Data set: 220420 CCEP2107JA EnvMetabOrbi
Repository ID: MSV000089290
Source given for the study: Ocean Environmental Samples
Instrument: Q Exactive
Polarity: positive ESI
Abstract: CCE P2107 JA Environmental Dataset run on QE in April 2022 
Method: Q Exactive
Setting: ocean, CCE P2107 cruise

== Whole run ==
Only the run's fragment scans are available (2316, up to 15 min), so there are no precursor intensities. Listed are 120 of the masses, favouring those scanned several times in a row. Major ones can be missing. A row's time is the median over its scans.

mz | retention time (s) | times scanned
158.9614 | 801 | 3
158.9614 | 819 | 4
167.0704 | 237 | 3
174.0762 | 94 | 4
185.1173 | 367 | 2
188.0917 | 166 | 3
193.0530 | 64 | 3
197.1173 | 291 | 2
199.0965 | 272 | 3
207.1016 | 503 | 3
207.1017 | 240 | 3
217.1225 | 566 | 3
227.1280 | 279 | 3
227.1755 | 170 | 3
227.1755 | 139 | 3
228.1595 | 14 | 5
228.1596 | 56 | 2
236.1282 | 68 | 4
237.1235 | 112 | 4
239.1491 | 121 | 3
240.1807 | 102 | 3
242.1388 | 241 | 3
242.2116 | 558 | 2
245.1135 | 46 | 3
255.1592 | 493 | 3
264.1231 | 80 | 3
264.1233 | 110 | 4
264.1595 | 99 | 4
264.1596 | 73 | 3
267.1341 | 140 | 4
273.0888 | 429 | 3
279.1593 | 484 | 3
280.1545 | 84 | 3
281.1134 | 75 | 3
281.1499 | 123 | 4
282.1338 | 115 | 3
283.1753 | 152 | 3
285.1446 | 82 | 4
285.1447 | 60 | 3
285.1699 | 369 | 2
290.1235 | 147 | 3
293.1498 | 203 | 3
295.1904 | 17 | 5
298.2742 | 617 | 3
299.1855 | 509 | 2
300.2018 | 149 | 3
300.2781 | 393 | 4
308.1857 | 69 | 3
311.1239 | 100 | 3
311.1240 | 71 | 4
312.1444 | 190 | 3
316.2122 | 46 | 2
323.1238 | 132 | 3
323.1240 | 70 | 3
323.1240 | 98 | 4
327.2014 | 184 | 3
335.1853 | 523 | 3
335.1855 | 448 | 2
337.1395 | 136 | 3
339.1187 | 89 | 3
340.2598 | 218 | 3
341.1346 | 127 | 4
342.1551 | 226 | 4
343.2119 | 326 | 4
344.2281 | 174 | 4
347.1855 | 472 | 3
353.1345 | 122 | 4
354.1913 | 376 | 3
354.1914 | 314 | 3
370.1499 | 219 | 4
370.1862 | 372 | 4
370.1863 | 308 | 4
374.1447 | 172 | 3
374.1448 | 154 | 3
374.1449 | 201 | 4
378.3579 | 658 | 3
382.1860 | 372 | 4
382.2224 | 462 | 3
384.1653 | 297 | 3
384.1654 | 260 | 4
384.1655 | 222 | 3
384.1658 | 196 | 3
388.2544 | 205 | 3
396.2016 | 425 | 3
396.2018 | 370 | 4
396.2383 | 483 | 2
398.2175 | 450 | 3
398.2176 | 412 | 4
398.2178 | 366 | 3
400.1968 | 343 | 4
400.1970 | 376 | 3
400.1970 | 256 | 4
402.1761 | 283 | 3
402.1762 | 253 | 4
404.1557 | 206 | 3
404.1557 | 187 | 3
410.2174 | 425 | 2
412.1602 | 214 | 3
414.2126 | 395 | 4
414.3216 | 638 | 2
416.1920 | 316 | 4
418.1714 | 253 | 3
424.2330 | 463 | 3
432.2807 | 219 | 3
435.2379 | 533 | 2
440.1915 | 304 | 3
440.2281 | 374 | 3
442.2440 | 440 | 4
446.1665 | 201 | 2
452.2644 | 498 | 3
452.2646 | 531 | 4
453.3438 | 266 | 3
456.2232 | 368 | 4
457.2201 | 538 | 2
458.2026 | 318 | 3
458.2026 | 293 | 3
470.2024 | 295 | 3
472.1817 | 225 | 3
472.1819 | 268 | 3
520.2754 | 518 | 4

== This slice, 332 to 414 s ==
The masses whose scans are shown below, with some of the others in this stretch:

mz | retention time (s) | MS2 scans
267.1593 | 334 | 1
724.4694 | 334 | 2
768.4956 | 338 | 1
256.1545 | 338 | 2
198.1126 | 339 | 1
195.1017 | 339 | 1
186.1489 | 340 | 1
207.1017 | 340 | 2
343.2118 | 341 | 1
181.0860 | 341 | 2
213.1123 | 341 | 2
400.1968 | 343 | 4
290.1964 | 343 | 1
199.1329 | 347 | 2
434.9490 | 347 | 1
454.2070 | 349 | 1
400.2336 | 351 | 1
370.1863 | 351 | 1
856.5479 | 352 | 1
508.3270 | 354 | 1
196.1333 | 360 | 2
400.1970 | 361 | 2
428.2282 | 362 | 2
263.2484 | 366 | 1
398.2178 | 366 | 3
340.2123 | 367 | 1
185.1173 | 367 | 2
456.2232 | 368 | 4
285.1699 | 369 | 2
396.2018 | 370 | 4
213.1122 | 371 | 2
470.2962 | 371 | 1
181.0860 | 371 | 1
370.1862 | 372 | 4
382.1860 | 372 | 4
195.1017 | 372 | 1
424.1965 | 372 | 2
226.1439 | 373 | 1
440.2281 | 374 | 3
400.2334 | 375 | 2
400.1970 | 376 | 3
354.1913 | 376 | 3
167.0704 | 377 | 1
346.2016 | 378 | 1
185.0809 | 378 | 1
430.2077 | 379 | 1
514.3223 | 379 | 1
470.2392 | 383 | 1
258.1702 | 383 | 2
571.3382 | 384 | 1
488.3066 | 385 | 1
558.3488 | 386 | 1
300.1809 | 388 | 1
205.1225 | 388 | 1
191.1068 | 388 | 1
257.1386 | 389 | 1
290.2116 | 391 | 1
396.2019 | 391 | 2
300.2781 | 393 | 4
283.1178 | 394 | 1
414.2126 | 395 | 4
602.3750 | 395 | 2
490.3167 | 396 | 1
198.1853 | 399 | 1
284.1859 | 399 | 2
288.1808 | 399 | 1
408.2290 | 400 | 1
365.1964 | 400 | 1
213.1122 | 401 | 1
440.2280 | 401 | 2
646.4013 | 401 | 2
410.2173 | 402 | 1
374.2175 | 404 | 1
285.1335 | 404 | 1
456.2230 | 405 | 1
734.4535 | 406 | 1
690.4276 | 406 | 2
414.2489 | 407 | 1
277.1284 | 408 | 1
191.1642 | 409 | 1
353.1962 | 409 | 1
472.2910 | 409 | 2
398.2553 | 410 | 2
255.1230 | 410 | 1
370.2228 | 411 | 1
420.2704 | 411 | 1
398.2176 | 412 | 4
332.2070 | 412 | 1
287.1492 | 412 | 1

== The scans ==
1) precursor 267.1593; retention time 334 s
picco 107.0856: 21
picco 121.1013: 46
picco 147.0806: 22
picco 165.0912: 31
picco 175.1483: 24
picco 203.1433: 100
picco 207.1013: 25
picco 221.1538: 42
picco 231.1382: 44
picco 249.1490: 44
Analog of Damsin (C=C1C(=O)OC2C1CCC(C)C1CCC(=O)C12C); mass difference +18.0106, +H2O. That gives C15H23O4+. Reads as water added: a hydrated form, or a less dehydrated ion of the same compound. The scaffold is a hypothesis.
Fragment ions:
  m/z 107.0856 C8H11+
  m/z 121.1013 C9H13+
  m/z 147.0806 C10H11O+
  m/z 165.0912 C10H13O2+
  m/z 175.1483 C13H19+
  m/z 203.1433 C14H19O+
  m/z 207.1013 C12H15O3+
  m/z 221.1538 C14H21O2+
  m/z 231.1382 C15H19O2+
  m/z 249.1490 C15H21O3+

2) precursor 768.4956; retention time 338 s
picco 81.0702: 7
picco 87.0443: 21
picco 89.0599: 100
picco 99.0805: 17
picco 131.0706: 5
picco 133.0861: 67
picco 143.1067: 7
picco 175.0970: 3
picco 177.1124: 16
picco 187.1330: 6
C34H74NO17+; most likely C34H70O17 as [M+NH4]+. No structure assigned. Estimated probability 0.92. Class: Organooxygen compounds.
Candidates for C34H70O17 [M+NH4]+, with the chance of each:
  CCC(CO)(COCCOCCOCCOCCOCCOCCOCCO)COCCOCCOCCOCCOCCOCCOCCO (in silico) (0.07)
  CCC(COCCOCCOCCOCCO)(COCCOCCOCCOCCOCCO)COCCOCCOCCOCCOCCO (in silico) (0.04)
  something else (0.89)
Fragment ions:
  m/z 81.0702 C6H9+
  m/z 87.0443 C4H7O2+
  m/z 89.0599 C4H9O2+
  m/z 99.0805 C6H11O+
  m/z 131.0706 C6H11O3+
  m/z 133.0861 C6H13O3+
  m/z 143.1067 C8H15O2+
  m/z 177.1124 C8H17O4+
  m/z 187.1330 C10H19O3+

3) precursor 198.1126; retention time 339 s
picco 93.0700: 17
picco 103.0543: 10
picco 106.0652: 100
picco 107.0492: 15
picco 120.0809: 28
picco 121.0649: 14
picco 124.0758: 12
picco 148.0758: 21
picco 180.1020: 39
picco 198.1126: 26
Composition C10H16NO3+; not identified further. Estimated probability 1.00.
Fragment ions:
  m/z 93.0700 C7H9+
  m/z 103.0543 C8H7+
  m/z 106.0652 C7H8N+
  m/z 107.0492 C7H7O+
  m/z 120.0809 C8H10N+
  m/z 121.0649 C8H9O+
  m/z 124.0758 C7H10NO+
  m/z 148.0758 C9H10NO+
  m/z 180.1020 C10H14NO2+
  m/z 198.1126 C10H16NO3+ (precursor)

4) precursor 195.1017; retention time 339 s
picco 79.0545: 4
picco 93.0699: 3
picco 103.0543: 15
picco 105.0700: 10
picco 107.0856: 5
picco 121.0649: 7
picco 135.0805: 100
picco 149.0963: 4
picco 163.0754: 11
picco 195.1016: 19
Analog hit: 1-acetyl-2,4-dimethoxybenzene | COc1ccc(C(C)=O)c(OC)c1 | [M+H]+ | delta +14.0157 | +CH2. So [M+H]+ of C11H14O3. Reads as one more CH2 (methylated form or homolog). Treat the relationship as a lead only.
Fragment ions:
  m/z 79.0545 C6H7+
  m/z 93.0699 C7H9+
  m/z 103.0543 C8H7+
  m/z 105.0700 C8H9+
  m/z 107.0856 C8H11+
  m/z 121.0649 C8H9O+
  m/z 135.0805 C9H11O+
  m/z 149.0963 C10H13O+
  m/z 163.0754 C10H11O2+
  m/z 195.1016 C11H15O3+ (precursor)

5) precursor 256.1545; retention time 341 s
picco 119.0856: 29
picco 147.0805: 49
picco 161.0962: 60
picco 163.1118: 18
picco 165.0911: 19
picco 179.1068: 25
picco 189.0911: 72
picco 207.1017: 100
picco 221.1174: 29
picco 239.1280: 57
C13H22NO4+; most likely C13H18O4 as [M+NH4]+. No structure assigned. Estimated probability 0.99.
Candidates for C13H18O4 [M+NH4]+, with the chance of each:
  methyl 2-[3-oxo-2-[(E)-4-oxopent-2-enyl]cyclopentyl]acetate, COC(=O)CC1CCC(=O)C1CC=CC(C)=O (0.18)
  something else (0.82)
Fragment ions:
  m/z 119.0856 C9H11+
  m/z 147.0805 C10H11O+
  m/z 161.0962 C11H13O+
  m/z 163.1118 C11H15O+
  m/z 165.0911 C10H13O2+
  m/z 179.1068 C11H15O2+
  m/z 189.0911 C12H13O2+
  m/z 207.1017 C12H15O3+
  m/z 221.1174 C13H17O3+
  m/z 239.1280 C13H19O4+

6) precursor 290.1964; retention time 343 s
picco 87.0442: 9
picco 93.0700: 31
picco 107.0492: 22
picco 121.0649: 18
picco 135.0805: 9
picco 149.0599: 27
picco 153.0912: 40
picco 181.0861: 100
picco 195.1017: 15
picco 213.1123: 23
Tentative composition C14H28NO5+. This spectrum alone may not be enough to confirm it. Estimated probability 0.70.
Fragment ions:
  m/z 87.0442 C4H7O2+
  m/z 93.0700 C7H9+
  m/z 107.0492 C7H7O+
  m/z 121.0649 C8H9O+
  m/z 135.0805 C9H11O+
  m/z 149.0599 C9H9O2+
  m/z 153.0912 C9H13O2+
  m/z 195.1017 C11H15O3+
  m/z 213.1123 C11H17O4+

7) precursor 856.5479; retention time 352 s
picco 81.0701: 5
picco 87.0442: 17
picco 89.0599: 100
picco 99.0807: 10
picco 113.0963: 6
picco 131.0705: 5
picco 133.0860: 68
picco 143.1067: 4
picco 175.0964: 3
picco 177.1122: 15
Tentative composition C38H82NO19+. Estimated probability 0.66. Class: Organooxygen compounds.
Candidates for C38H78O19 [M+NH4]+, with the chance of each:
  CCC(CO)(COCCOCCOCCOCCOCCOCCOCCOCCO)COCCOCCOCCOCCOCCOCCOCCOCCO (in silico) (0.08)
  OCCOCCOCCOCCOCCOCCOCCOCCOCCCCOCCOCCOCCOCCOCCOCCOCCOCCOCCO (0.04)
  something else (0.88)
Fragment ions:
  m/z 81.0701 C6H9+
  m/z 87.0442 C4H7O2+
  m/z 89.0599 C4H9O2+
  m/z 99.0807 C6H11O+
  m/z 113.0963 C7H13O+
  m/z 131.0705 C6H11O3+
  m/z 133.0860 C6H13O3+
  m/z 177.1122 C8H17O4+

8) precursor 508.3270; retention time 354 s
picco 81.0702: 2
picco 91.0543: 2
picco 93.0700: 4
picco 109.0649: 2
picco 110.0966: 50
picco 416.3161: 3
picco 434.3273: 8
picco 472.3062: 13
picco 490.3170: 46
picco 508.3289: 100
Composition C28H46NO7+; not identified further. Estimated probability 1.00.
Fragment ions:
  m/z 81.0702 C6H9+
  m/z 93.0700 C7H9+
  m/z 110.0966 C7H12N+
  m/z 416.3161 C26H42NO3+
  m/z 434.3273 C26H44NO4+
  m/z 472.3062 C28H42NO5+
  m/z 490.3170 C28H44NO6+
  m/z 508.3289 C28H46NO7+ (precursor)

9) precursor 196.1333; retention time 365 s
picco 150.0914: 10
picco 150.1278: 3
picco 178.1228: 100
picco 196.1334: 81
Composition C11H18NO2+; not identified further. Estimated probability 1.00.
Fragment ions:
  m/z 150.0914 C9H12NO+
  m/z 178.1228 C11H16NO+
  m/z 196.1334 C11H18NO2+ (precursor)

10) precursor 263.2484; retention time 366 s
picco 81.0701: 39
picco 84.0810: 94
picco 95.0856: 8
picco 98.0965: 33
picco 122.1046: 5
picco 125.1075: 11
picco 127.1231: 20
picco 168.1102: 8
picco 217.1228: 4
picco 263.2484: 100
Composition C17H31N2+; not identified further. Estimated probability 0.99.
Fragment ions:
  m/z 81.0701 C6H9+
  m/z 84.0810 C5H10N+
  m/z 95.0856 C7H11+
  m/z 98.0965 C6H12N+
  m/z 125.1075 C7H13N2+
  m/z 127.1231 C7H15N2+
  m/z 263.2484 C17H31N2+ (precursor)

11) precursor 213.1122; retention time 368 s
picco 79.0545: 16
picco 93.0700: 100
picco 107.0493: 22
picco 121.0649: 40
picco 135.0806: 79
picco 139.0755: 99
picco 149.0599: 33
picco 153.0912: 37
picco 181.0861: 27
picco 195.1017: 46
Composition C11H17O4+; not identified further. Estimated probability 1.00.
Fragment ions:
  m/z 79.0545 C6H7+
  m/z 93.0700 C7H9+
  m/z 107.0493 C7H7O+
  m/z 121.0649 C8H9O+
  m/z 135.0806 C9H11O+
  m/z 139.0755 C8H11O2+
  m/z 149.0599 C9H9O2+
  m/z 153.0912 C9H13O2+
  m/z 181.0861 C10H13O3+
  m/z 195.1017 C11H15O3+

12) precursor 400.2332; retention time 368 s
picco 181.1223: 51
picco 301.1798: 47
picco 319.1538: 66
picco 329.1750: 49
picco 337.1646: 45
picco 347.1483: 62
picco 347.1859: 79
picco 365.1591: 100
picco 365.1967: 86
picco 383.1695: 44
C20H34NO7+; most likely C20H30O7 as [M+NH4]+. No structure assigned. Estimated probability 0.89.
Fragment ions:
  m/z 181.1223 C11H17O2+
  m/z 301.1798 C19H25O3+
  m/z 319.1538 C18H23O5+
  m/z 329.1750 C20H25O4+
  m/z 337.1646 C18H25O6+
  m/z 347.1859 C20H27O5+
  m/z 365.1967 C20H29O6+

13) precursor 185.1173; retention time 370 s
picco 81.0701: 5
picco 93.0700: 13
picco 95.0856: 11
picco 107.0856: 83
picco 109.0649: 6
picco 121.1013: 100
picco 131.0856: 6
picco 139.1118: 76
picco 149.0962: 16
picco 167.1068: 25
Composition C10H17O3+; not identified further. Estimated probability 1.00.
Fragment ions:
  m/z 81.0701 C6H9+
  m/z 93.0700 C7H9+
  m/z 95.0856 C7H11+
  m/z 107.0856 C8H11+
  m/z 109.0649 C7H9O+
  m/z 121.1013 C9H13+
  m/z 131.0856 C10H11+
  m/z 139.1118 C9H15O+
  m/z 149.0962 C10H13O+
  m/z 167.1068 C10H15O2+

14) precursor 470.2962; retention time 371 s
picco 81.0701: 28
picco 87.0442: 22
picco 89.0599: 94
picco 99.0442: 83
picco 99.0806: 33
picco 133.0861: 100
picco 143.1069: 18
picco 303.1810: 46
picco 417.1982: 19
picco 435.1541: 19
C21H44NO10+; most likely C21H40O10 as [M+NH4]+. No structure assigned. Estimated probability 0.89.
Fragment ions:
  m/z 81.0701 C6H9+
  m/z 87.0442 C4H7O2+
  m/z 89.0599 C4H9O2+
  m/z 99.0442 C5H7O2+
  m/z 99.0806 C6H11O+
  m/z 133.0861 C6H13O3+
  m/z 143.1069 C8H15O2+

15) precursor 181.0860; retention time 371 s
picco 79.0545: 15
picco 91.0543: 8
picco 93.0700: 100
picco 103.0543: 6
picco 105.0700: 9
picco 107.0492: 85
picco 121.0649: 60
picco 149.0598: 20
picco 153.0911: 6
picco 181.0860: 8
Composition C10H13O3+; not identified further. Estimated probability 1.00.
Fragment ions:
  m/z 79.0545 C6H7+
  m/z 91.0543 C7H7+
  m/z 93.0700 C7H9+
  m/z 103.0543 C8H7+
  m/z 105.0700 C8H9+
  m/z 107.0492 C7H7O+
  m/z 121.0649 C8H9O+
  m/z 149.0598 C9H9O2+
  m/z 153.0911 C9H13O2+
  m/z 181.0860 C10H13O3+ (precursor)

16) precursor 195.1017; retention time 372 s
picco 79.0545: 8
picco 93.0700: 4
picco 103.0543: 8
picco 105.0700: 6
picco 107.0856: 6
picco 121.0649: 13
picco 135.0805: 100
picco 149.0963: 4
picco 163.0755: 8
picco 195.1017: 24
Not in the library, but it fragments like 1-(2-hydroxy-4,6-dimethoxyphenyl)-2-methoxyethan-1-one (COCC(=O)c1c(O)cc(OC)cc1OC) offset by -31.9898 = -O2. That gives C11H14O3 ([M+H]+). The link is tentative.
Fragment ions:
  m/z 79.0545 C6H7+
  m/z 93.0700 C7H9+
  m/z 103.0543 C8H7+
  m/z 105.0700 C8H9+
  m/z 107.0856 C8H11+
  m/z 121.0649 C8H9O+
  m/z 135.0805 C9H11O+
  m/z 149.0963 C10H13O+
  m/z 163.0755 C10H11O2+
  m/z 195.1017 C11H15O3+ (precursor)

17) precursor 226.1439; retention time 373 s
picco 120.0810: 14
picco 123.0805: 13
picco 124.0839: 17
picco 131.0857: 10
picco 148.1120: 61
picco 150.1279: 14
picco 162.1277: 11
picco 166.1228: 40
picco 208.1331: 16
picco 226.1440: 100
Composition C12H20NO3+; not identified further. Estimated probability 1.00.
Fragment ions:
  m/z 120.0810 C8H10N+
  m/z 123.0805 C8H11O+
  m/z 131.0857 C10H11+
  m/z 148.1120 C10H14N+
  m/z 150.1279 C10H16N+
  m/z 162.1277 C11H16N+
  m/z 166.1228 C10H16NO+
  m/z 208.1331 C12H18NO2+
  m/z 226.1440 C12H20NO3+ (precursor)

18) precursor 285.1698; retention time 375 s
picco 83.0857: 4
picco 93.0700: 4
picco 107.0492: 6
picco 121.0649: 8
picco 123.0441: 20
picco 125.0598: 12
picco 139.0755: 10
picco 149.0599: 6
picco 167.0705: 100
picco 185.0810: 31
Composition C15H25O5+; not identified further. Estimated probability 0.97.
Fragment ions:
  m/z 93.0700 C7H9+
  m/z 107.0492 C7H7O+
  m/z 121.0649 C8H9O+
  m/z 123.0441 C7H7O2+
  m/z 125.0598 C7H9O2+
  m/z 139.0755 C8H11O2+
  m/z 149.0599 C9H9O2+
  m/z 167.0705 C9H11O3+
  m/z 185.0810 C9H13O4+

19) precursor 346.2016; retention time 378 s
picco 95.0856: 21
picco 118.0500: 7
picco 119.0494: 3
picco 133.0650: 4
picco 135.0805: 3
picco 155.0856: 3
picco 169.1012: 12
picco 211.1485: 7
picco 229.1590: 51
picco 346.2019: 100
Composition C20H28NO4+; not identified further. Estimated probability 1.00.
Fragment ions:
  m/z 95.0856 C7H11+
  m/z 118.0500 C4H8NO3+
  m/z 119.0494 C8H7O+
  m/z 133.0650 C9H9O+
  m/z 135.0805 C9H11O+
  m/z 155.0856 C12H11+
  m/z 169.1012 C13H13+
  m/z 211.1485 C16H19+
  m/z 229.1590 C16H21O+
  m/z 346.2019 C20H28NO4+ (precursor)

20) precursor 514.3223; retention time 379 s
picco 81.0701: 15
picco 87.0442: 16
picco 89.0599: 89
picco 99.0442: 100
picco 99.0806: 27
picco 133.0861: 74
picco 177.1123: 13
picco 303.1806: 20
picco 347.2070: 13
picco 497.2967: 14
C23H48NO11+; most likely C23H44O11 as [M+NH4]+. No structure assigned. Estimated probability 0.96.
Fragment ions:
  m/z 81.0701 C6H9+
  m/z 87.0442 C4H7O2+
  m/z 89.0599 C4H9O2+
  m/z 99.0442 C5H7O2+
  m/z 99.0806 C6H11O+
  m/z 133.0861 C6H13O3+
  m/z 177.1123 C8H17O4+
  m/z 497.2967 C23H45O11+

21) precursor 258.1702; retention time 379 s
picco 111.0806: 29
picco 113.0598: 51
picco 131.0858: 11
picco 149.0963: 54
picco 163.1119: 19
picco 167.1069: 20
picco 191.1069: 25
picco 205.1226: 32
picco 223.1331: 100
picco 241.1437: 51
C13H24NO4+; most likely C13H20O4 as [M+NH4]+. No structure assigned. Estimated probability 0.97.
Fragment ions:
  m/z 111.0806 C7H11O+
  m/z 113.0598 C6H9O2+
  m/z 131.0858 C10H11+
  m/z 149.0963 C10H13O+
  m/z 163.1119 C11H15O+
  m/z 167.1069 C10H15O2+
  m/z 191.1069 C12H15O2+
  m/z 205.1226 C13H17O2+
  m/z 223.1331 C13H19O3+
  m/z 241.1437 C13H21O4+

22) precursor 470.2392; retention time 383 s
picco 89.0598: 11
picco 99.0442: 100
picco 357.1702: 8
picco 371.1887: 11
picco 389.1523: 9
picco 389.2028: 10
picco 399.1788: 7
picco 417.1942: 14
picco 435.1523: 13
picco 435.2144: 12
C23H36NO9+; most likely C23H32O9 as [M+NH4]+. No structure assigned. Estimated probability 0.93.
Fragment ions:
  m/z 89.0598 C4H9O2+
  m/z 99.0442 C5H7O2+
  m/z 357.1702 C21H25O5+

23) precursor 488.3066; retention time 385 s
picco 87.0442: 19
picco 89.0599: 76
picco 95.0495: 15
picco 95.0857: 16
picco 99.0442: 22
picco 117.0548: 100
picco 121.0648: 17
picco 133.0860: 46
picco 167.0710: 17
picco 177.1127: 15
Tentative composition C21H46NO11+. This spectrum alone may not be enough to confirm it. Estimated probability 0.54.
Fragment ions:
  m/z 87.0442 C4H7O2+
  m/z 89.0599 C4H9O2+
  m/z 95.0495 C6H7O+
  m/z 95.0857 C7H11+
  m/z 99.0442 C5H7O2+
  m/z 117.0548 C5H9O3+
  m/z 121.0648 C8H9O+
  m/z 133.0860 C6H13O3+
  m/z 167.0710 C9H11O3+
  m/z 177.1127 C8H17O4+

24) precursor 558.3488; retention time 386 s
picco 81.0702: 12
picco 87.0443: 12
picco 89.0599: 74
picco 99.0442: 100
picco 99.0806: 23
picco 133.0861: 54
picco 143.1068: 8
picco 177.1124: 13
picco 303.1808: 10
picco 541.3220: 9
C25H52NO12+; most likely C25H48O12 as [M+NH4]+. No structure assigned. Estimated probability 0.99.
Fragment ions:
  m/z 81.0702 C6H9+
  m/z 87.0443 C4H7O2+
  m/z 89.0599 C4H9O2+
  m/z 99.0442 C5H7O2+
  m/z 99.0806 C6H11O+
  m/z 133.0861 C6H13O3+
  m/z 143.1068 C8H15O2+
  m/z 177.1124 C8H17O4+
  m/z 303.1808 C15H27O6+
  m/z 541.3220 C25H49O12+

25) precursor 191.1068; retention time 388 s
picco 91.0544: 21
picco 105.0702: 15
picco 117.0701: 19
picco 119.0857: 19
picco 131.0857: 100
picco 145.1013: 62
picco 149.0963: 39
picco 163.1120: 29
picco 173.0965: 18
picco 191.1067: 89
Composition C12H15O2+; not identified further. Estimated probability 1.00.
Fragment ions:
  m/z 91.0544 C7H7+
  m/z 105.0702 C8H9+
  m/z 117.0701 C9H9+
  m/z 119.0857 C9H11+
  m/z 131.0857 C10H11+
  m/z 145.1013 C11H13+
  m/z 149.0963 C10H13O+
  m/z 163.1120 C11H15O+
  m/z 173.0965 C12H13O+
  m/z 191.1067 C12H15O2+ (precursor)

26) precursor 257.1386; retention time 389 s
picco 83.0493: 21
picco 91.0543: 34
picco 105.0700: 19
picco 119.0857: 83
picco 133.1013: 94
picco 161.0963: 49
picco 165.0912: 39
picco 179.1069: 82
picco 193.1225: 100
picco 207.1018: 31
C13H21O5+; most likely C13H20O5 as [M+H]+. No structure assigned. Estimated probability 0.97.
Fragment ions:
  m/z 83.0493 C5H7O+
  m/z 91.0543 C7H7+
  m/z 105.0700 C8H9+
  m/z 119.0857 C9H11+
  m/z 133.1013 C10H13+
  m/z 161.0963 C11H13O+
  m/z 165.0912 C10H13O2+
  m/z 179.1069 C11H15O2+
  m/z 193.1225 C12H17O2+
  m/z 207.1018 C12H15O3+

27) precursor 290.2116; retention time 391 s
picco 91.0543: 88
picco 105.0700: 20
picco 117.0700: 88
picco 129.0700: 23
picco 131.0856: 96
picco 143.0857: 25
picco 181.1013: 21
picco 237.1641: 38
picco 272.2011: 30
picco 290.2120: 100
Composition C18H28NO2+; not identified further. Estimated probability 0.99.
Fragment ions:
  m/z 91.0543 C7H7+
  m/z 105.0700 C8H9+
  m/z 117.0700 C9H9+
  m/z 129.0700 C10H9+
  m/z 131.0856 C10H11+
  m/z 143.0857 C11H11+
  m/z 237.1641 C18H21+
  m/z 272.2011 C18H26NO+
  m/z 290.2120 C18H28NO2+ (precursor)

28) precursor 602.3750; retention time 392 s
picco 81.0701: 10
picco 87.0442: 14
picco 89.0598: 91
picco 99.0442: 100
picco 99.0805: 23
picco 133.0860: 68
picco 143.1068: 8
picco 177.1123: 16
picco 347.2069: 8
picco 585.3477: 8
C27H56NO13+; most likely C27H52O13 as [M+NH4]+. No structure assigned. Estimated probability 1.00.
Fragment ions:
  m/z 81.0701 C6H9+
  m/z 87.0442 C4H7O2+
  m/z 89.0598 C4H9O2+
  m/z 99.0442 C5H7O2+
  m/z 99.0805 C6H11O+
  m/z 133.0860 C6H13O3+
  m/z 143.1068 C8H15O2+
  m/z 177.1123 C8H17O4+
  m/z 585.3477 C27H53O13+

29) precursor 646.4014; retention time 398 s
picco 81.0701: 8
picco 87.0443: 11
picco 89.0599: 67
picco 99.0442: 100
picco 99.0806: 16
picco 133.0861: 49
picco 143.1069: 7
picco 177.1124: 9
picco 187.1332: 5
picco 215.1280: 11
C29H60NO14+; most likely C29H56O14 as [M+NH4]+. No structure assigned. Estimated probability 0.98.
Candidates for C29H56O14 [M+NH4]+, with the chance of each:
  C#CCOCCOCCOCCOCCOCCOCCOCCOCCOCCOCCOCCOCCOCCO (0.21)
  something else (0.79)
Fragment ions:
  m/z 81.0701 C6H9+
  m/z 87.0443 C4H7O2+
  m/z 89.0599 C4H9O2+
  m/z 99.0442 C5H7O2+
  m/z 99.0806 C6H11O+
  m/z 133.0861 C6H13O3+
  m/z 143.1069 C8H15O2+
  m/z 177.1124 C8H17O4+
  m/z 187.1332 C10H19O3+
  m/z 215.1280 C11H19O4+

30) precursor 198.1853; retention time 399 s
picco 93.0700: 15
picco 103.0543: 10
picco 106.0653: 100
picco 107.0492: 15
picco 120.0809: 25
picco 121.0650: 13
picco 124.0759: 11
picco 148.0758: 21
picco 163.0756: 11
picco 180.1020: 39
Tentative composition C12H24NO+.

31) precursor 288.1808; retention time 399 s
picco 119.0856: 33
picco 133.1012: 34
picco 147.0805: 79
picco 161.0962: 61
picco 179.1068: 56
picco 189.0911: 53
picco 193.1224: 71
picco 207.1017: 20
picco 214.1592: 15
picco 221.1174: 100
C14H26NO5+; most likely C14H22O5 as [M+NH4]+. No structure assigned. Estimated probability 0.98.
Fragment ions:
  m/z 119.0856 C9H11+
  m/z 133.1012 C10H13+
  m/z 147.0805 C10H11O+
  m/z 161.0962 C11H13O+
  m/z 179.1068 C11H15O2+
  m/z 189.0911 C12H13O2+
  m/z 193.1224 C12H17O2+
  m/z 207.1017 C12H15O3+
  m/z 221.1174 C13H17O3+

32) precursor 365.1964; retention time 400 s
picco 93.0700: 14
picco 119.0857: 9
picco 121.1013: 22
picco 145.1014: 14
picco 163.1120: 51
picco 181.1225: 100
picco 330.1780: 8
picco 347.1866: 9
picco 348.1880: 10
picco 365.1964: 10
Composition C20H29O6+; not identified further. Estimated probability 1.00.
Fragment ions:
  m/z 93.0700 C7H9+
  m/z 119.0857 C9H11+
  m/z 121.1013 C9H13+
  m/z 145.1014 C11H13+
  m/z 163.1120 C11H15O+
  m/z 181.1225 C11H17O2+
  m/z 347.1866 C20H27O5+
  m/z 365.1964 C20H29O6+ (precursor)

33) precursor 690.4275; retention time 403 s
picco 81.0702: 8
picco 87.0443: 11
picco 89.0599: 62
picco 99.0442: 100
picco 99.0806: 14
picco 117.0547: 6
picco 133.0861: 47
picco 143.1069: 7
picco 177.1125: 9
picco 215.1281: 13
C31H64NO15+; most likely C31H60O15 as [M+NH4]+. No structure assigned. Estimated probability 0.99. Class: Organooxygen compounds.
Candidates for C31H60O15 [M+NH4]+, with the chance of each:
  C#CCOCCOCCOCCOCCOCCOCCOCCOCCOCCOCCOCCOCCOCCOCCO (0.19)
  C=CC(=O)OCCOCCOCCOCCOCCOCCOCCOCCOCCOCCOCCOCCOCCOCC (0.06)
  something else (0.75)
Fragment ions:
  m/z 81.0702 C6H9+
  m/z 87.0443 C4H7O2+
  m/z 89.0599 C4H9O2+
  m/z 99.0442 C5H7O2+
  m/z 99.0806 C6H11O+
  m/z 117.0547 C5H9O3+
  m/z 133.0861 C6H13O3+
  m/z 143.1069 C8H15O2+
  m/z 177.1125 C8H17O4+
  m/z 215.1281 C11H19O4+

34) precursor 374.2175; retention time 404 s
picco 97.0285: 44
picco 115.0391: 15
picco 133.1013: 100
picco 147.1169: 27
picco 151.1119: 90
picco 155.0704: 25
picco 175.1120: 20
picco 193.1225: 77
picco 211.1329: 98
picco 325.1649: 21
C18H32NO7+; most likely C18H28O7 as [M+NH4]+. No structure assigned. Estimated probability 0.99.
Fragment ions:
  m/z 97.0285 C5H5O2+
  m/z 115.0391 C5H7O3+
  m/z 133.1013 C10H13+
  m/z 147.1169 C11H15+
  m/z 151.1119 C10H15O+
  m/z 155.0704 C8H11O3+
  m/z 175.1120 C12H15O+
  m/z 193.1225 C12H17O2+
  m/z 211.1329 C12H19O3+
  m/z 325.1649 C17H25O6+

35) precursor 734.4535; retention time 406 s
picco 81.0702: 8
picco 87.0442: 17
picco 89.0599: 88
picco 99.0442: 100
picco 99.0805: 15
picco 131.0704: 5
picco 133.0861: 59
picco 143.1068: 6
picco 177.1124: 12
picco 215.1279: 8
C33H68NO16+; most likely C33H64O16 as [M+NH4]+. No structure assigned. Estimated probability 0.97.
Fragment ions:
  m/z 81.0702 C6H9+
  m/z 87.0442 C4H7O2+
  m/z 89.0599 C4H9O2+
  m/z 99.0442 C5H7O2+
  m/z 99.0805 C6H11O+
  m/z 131.0704 C6H11O3+
  m/z 133.0861 C6H13O3+
  m/z 143.1068 C8H15O2+
  m/z 177.1124 C8H17O4+
  m/z 215.1279 C11H19O4+

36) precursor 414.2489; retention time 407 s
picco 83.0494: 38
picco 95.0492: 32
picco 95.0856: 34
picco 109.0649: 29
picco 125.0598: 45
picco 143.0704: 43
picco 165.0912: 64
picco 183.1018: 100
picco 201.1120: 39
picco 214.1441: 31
C21H36NO7+; most likely C21H35NO7 as [M+H]+. No structure assigned. Estimated probability 0.90.
Fragment ions:
  m/z 83.0494 C5H7O+
  m/z 95.0492 C6H7O+
  m/z 95.0856 C7H11+
  m/z 109.0649 C7H9O+
  m/z 125.0598 C7H9O2+
  m/z 143.0704 C7H11O3+
  m/z 165.0912 C10H13O2+
  m/z 183.1018 C10H15O3+
  m/z 201.1120 C10H17O4+
  m/z 214.1441 C11H20NO3+

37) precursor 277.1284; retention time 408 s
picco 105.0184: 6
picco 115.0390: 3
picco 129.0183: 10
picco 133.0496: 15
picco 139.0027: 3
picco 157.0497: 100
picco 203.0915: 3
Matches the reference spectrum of Triethyl citrate. Formula C12H20O7, ion [M+H]+, structure CCOC(=O)CC(O)(CC(=O)OCC)C(=O)OCC. Stereochemistry is not determined. Belongs to Carboxylic acids and derivatives.
Fragment ions:
  m/z 105.0184 C3H5O4+
  m/z 115.0390 C5H7O3+
  m/z 129.0183 C5H5O4+
  m/z 133.0496 C5H9O4+
  m/z 157.0497 C7H9O4+
  m/z 203.0915 C9H15O5+

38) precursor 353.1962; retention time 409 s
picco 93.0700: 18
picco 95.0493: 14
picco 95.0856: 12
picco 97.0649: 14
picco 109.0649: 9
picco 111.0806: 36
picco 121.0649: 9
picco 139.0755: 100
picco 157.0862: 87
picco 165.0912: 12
C19H29O6+; most likely C19H28O6 as [M+H]+. No structure assigned. Estimated probability 0.95.
Fragment ions:
  m/z 93.0700 C7H9+
  m/z 95.0493 C6H7O+
  m/z 95.0856 C7H11+
  m/z 97.0649 C6H9O+
  m/z 109.0649 C7H9O+
  m/z 111.0806 C7H11O+
  m/z 121.0649 C8H9O+
  m/z 139.0755 C8H11O2+
  m/z 157.0862 C8H13O3+
  m/z 165.0912 C10H13O2+

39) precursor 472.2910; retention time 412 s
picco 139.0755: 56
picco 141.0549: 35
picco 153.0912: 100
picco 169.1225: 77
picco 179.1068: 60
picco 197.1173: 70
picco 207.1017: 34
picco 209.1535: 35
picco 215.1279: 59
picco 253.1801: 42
C24H42NO8+; most likely C24H38O8 as [M+NH4]+. No structure assigned. Estimated probability 0.84.
Fragment ions:
  m/z 139.0755 C8H11O2+
  m/z 141.0549 C7H9O3+
  m/z 153.0912 C9H13O2+
  m/z 169.1225 C10H17O2+
  m/z 179.1068 C11H15O2+
  m/z 197.1173 C11H17O3+
  m/z 207.1017 C12H15O3+
  m/z 209.1535 C13H21O2+
  m/z 215.1279 C11H19O4+
  m/z 253.1801 C15H25O3+

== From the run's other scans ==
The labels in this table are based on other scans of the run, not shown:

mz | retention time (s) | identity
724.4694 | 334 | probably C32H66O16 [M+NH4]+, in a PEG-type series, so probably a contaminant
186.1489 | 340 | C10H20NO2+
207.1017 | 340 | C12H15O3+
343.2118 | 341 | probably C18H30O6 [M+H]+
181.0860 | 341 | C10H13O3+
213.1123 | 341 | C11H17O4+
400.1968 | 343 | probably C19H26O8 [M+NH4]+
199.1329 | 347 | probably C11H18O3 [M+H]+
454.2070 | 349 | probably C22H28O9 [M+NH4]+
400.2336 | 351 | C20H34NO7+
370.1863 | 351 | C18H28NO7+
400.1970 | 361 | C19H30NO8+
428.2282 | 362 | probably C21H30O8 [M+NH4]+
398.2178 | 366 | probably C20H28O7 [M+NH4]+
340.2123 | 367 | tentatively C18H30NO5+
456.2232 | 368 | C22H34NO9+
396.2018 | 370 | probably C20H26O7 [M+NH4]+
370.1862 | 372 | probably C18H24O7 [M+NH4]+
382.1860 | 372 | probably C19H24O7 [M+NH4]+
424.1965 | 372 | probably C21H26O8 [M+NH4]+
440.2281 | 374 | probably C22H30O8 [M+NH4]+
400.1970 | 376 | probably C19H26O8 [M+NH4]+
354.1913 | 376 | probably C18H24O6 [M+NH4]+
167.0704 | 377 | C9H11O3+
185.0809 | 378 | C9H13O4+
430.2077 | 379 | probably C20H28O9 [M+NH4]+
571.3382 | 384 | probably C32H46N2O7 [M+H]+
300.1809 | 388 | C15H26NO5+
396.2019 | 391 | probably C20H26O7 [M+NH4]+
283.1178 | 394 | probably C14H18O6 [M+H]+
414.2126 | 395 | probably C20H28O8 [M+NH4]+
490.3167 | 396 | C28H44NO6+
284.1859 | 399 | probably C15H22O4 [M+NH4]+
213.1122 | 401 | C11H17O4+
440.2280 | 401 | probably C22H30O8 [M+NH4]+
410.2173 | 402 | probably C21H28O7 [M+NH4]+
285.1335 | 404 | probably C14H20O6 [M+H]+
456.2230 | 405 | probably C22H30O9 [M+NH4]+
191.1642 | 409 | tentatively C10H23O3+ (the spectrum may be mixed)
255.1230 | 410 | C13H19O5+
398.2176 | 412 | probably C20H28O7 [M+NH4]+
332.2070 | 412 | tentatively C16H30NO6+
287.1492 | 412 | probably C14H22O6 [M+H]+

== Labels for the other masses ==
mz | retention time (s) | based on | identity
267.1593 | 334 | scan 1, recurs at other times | C15H23O4+ (perhaps background, or a peak's tail)
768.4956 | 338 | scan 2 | probably C34H70O17 [M+NH4]+, in a PEG-type series, so probably a contaminant
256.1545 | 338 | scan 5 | probably C13H18O4 [M+NH4]+
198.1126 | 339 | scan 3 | C10H16NO3+
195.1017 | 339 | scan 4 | probably C11H14O3 [M+H]+
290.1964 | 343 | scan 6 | tentatively C14H28NO5+
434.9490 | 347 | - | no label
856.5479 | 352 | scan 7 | tentatively C38H82NO19+, in a PEG-type series, so probably a contaminant
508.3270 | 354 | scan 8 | C28H46NO7+
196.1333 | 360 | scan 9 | C11H18NO2+
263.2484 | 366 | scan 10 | C17H31N2+
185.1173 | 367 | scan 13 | C10H17O3+
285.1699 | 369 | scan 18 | C15H25O5+
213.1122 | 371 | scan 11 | C11H17O4+
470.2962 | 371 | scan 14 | probably C21H40O10 [M+NH4]+, in a PEG-type series, so probably a contaminant
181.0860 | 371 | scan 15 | C10H13O3+
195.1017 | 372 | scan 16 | probably C11H14O3 [M+H]+
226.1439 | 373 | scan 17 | C12H20NO3+
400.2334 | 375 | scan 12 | probably C20H30O7 [M+NH4]+
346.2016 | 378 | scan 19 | C20H28NO4+
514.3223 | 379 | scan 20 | probably C23H44O11 [M+NH4]+, in a PEG-type series, so probably a contaminant
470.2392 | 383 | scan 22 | probably C23H32O9 [M+NH4]+
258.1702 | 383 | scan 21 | probably C13H20O4 [M+NH4]+
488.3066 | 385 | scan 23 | tentatively C21H46NO11+
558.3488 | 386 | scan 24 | probably C25H48O12 [M+NH4]+, in a PEG-type series, so probably a contaminant
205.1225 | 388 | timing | probably [M+H-2H2O]+ of the molecule that gives 258.1702 (C13H20O4)
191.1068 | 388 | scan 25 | C12H15O2+
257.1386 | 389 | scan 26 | probably C13H20O5 [M+H]+
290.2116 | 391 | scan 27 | C18H28NO2+
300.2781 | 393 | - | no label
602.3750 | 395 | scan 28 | probably C27H52O13 [M+NH4]+, in a PEG-type series, so probably a contaminant
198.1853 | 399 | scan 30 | tentatively C12H24NO+
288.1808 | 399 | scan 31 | probably C14H22O5 [M+NH4]+
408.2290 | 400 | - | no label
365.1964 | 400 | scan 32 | C20H29O6+
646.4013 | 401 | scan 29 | probably C29H56O14 [M+NH4]+, in a PEG-type series, so probably a contaminant
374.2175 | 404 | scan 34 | probably C18H28O7 [M+NH4]+
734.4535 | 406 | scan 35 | probably C33H64O16 [M+NH4]+, in a PEG-type series, so probably a contaminant
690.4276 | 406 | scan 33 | probably C31H60O15 [M+NH4]+, in a PEG-type series, so probably a contaminant
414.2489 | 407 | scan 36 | probably C21H35NO7 [M+H]+
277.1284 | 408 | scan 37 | putatively Triethyl citrate, C12H20O7 [M+H]+, usually a lab contaminant
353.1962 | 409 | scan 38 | probably C19H28O6 [M+H]+
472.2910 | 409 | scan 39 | probably C24H38O8 [M+NH4]+
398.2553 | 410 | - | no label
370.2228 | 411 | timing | probably [M+NH4]+ of the molecule that gives 353.1962 (C19H28O6)
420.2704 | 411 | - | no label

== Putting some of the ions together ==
- At 383 s, 2 masses probably come from one molecule, C13H20O4: 258.1702 [M+NH4]+ and 205.1225 [M+H-2H2O]+.
- At 409 s, 2 masses probably come from one molecule, C19H28O6: 353.1962 [M+H]+ and 370.2228 [M+NH4]+.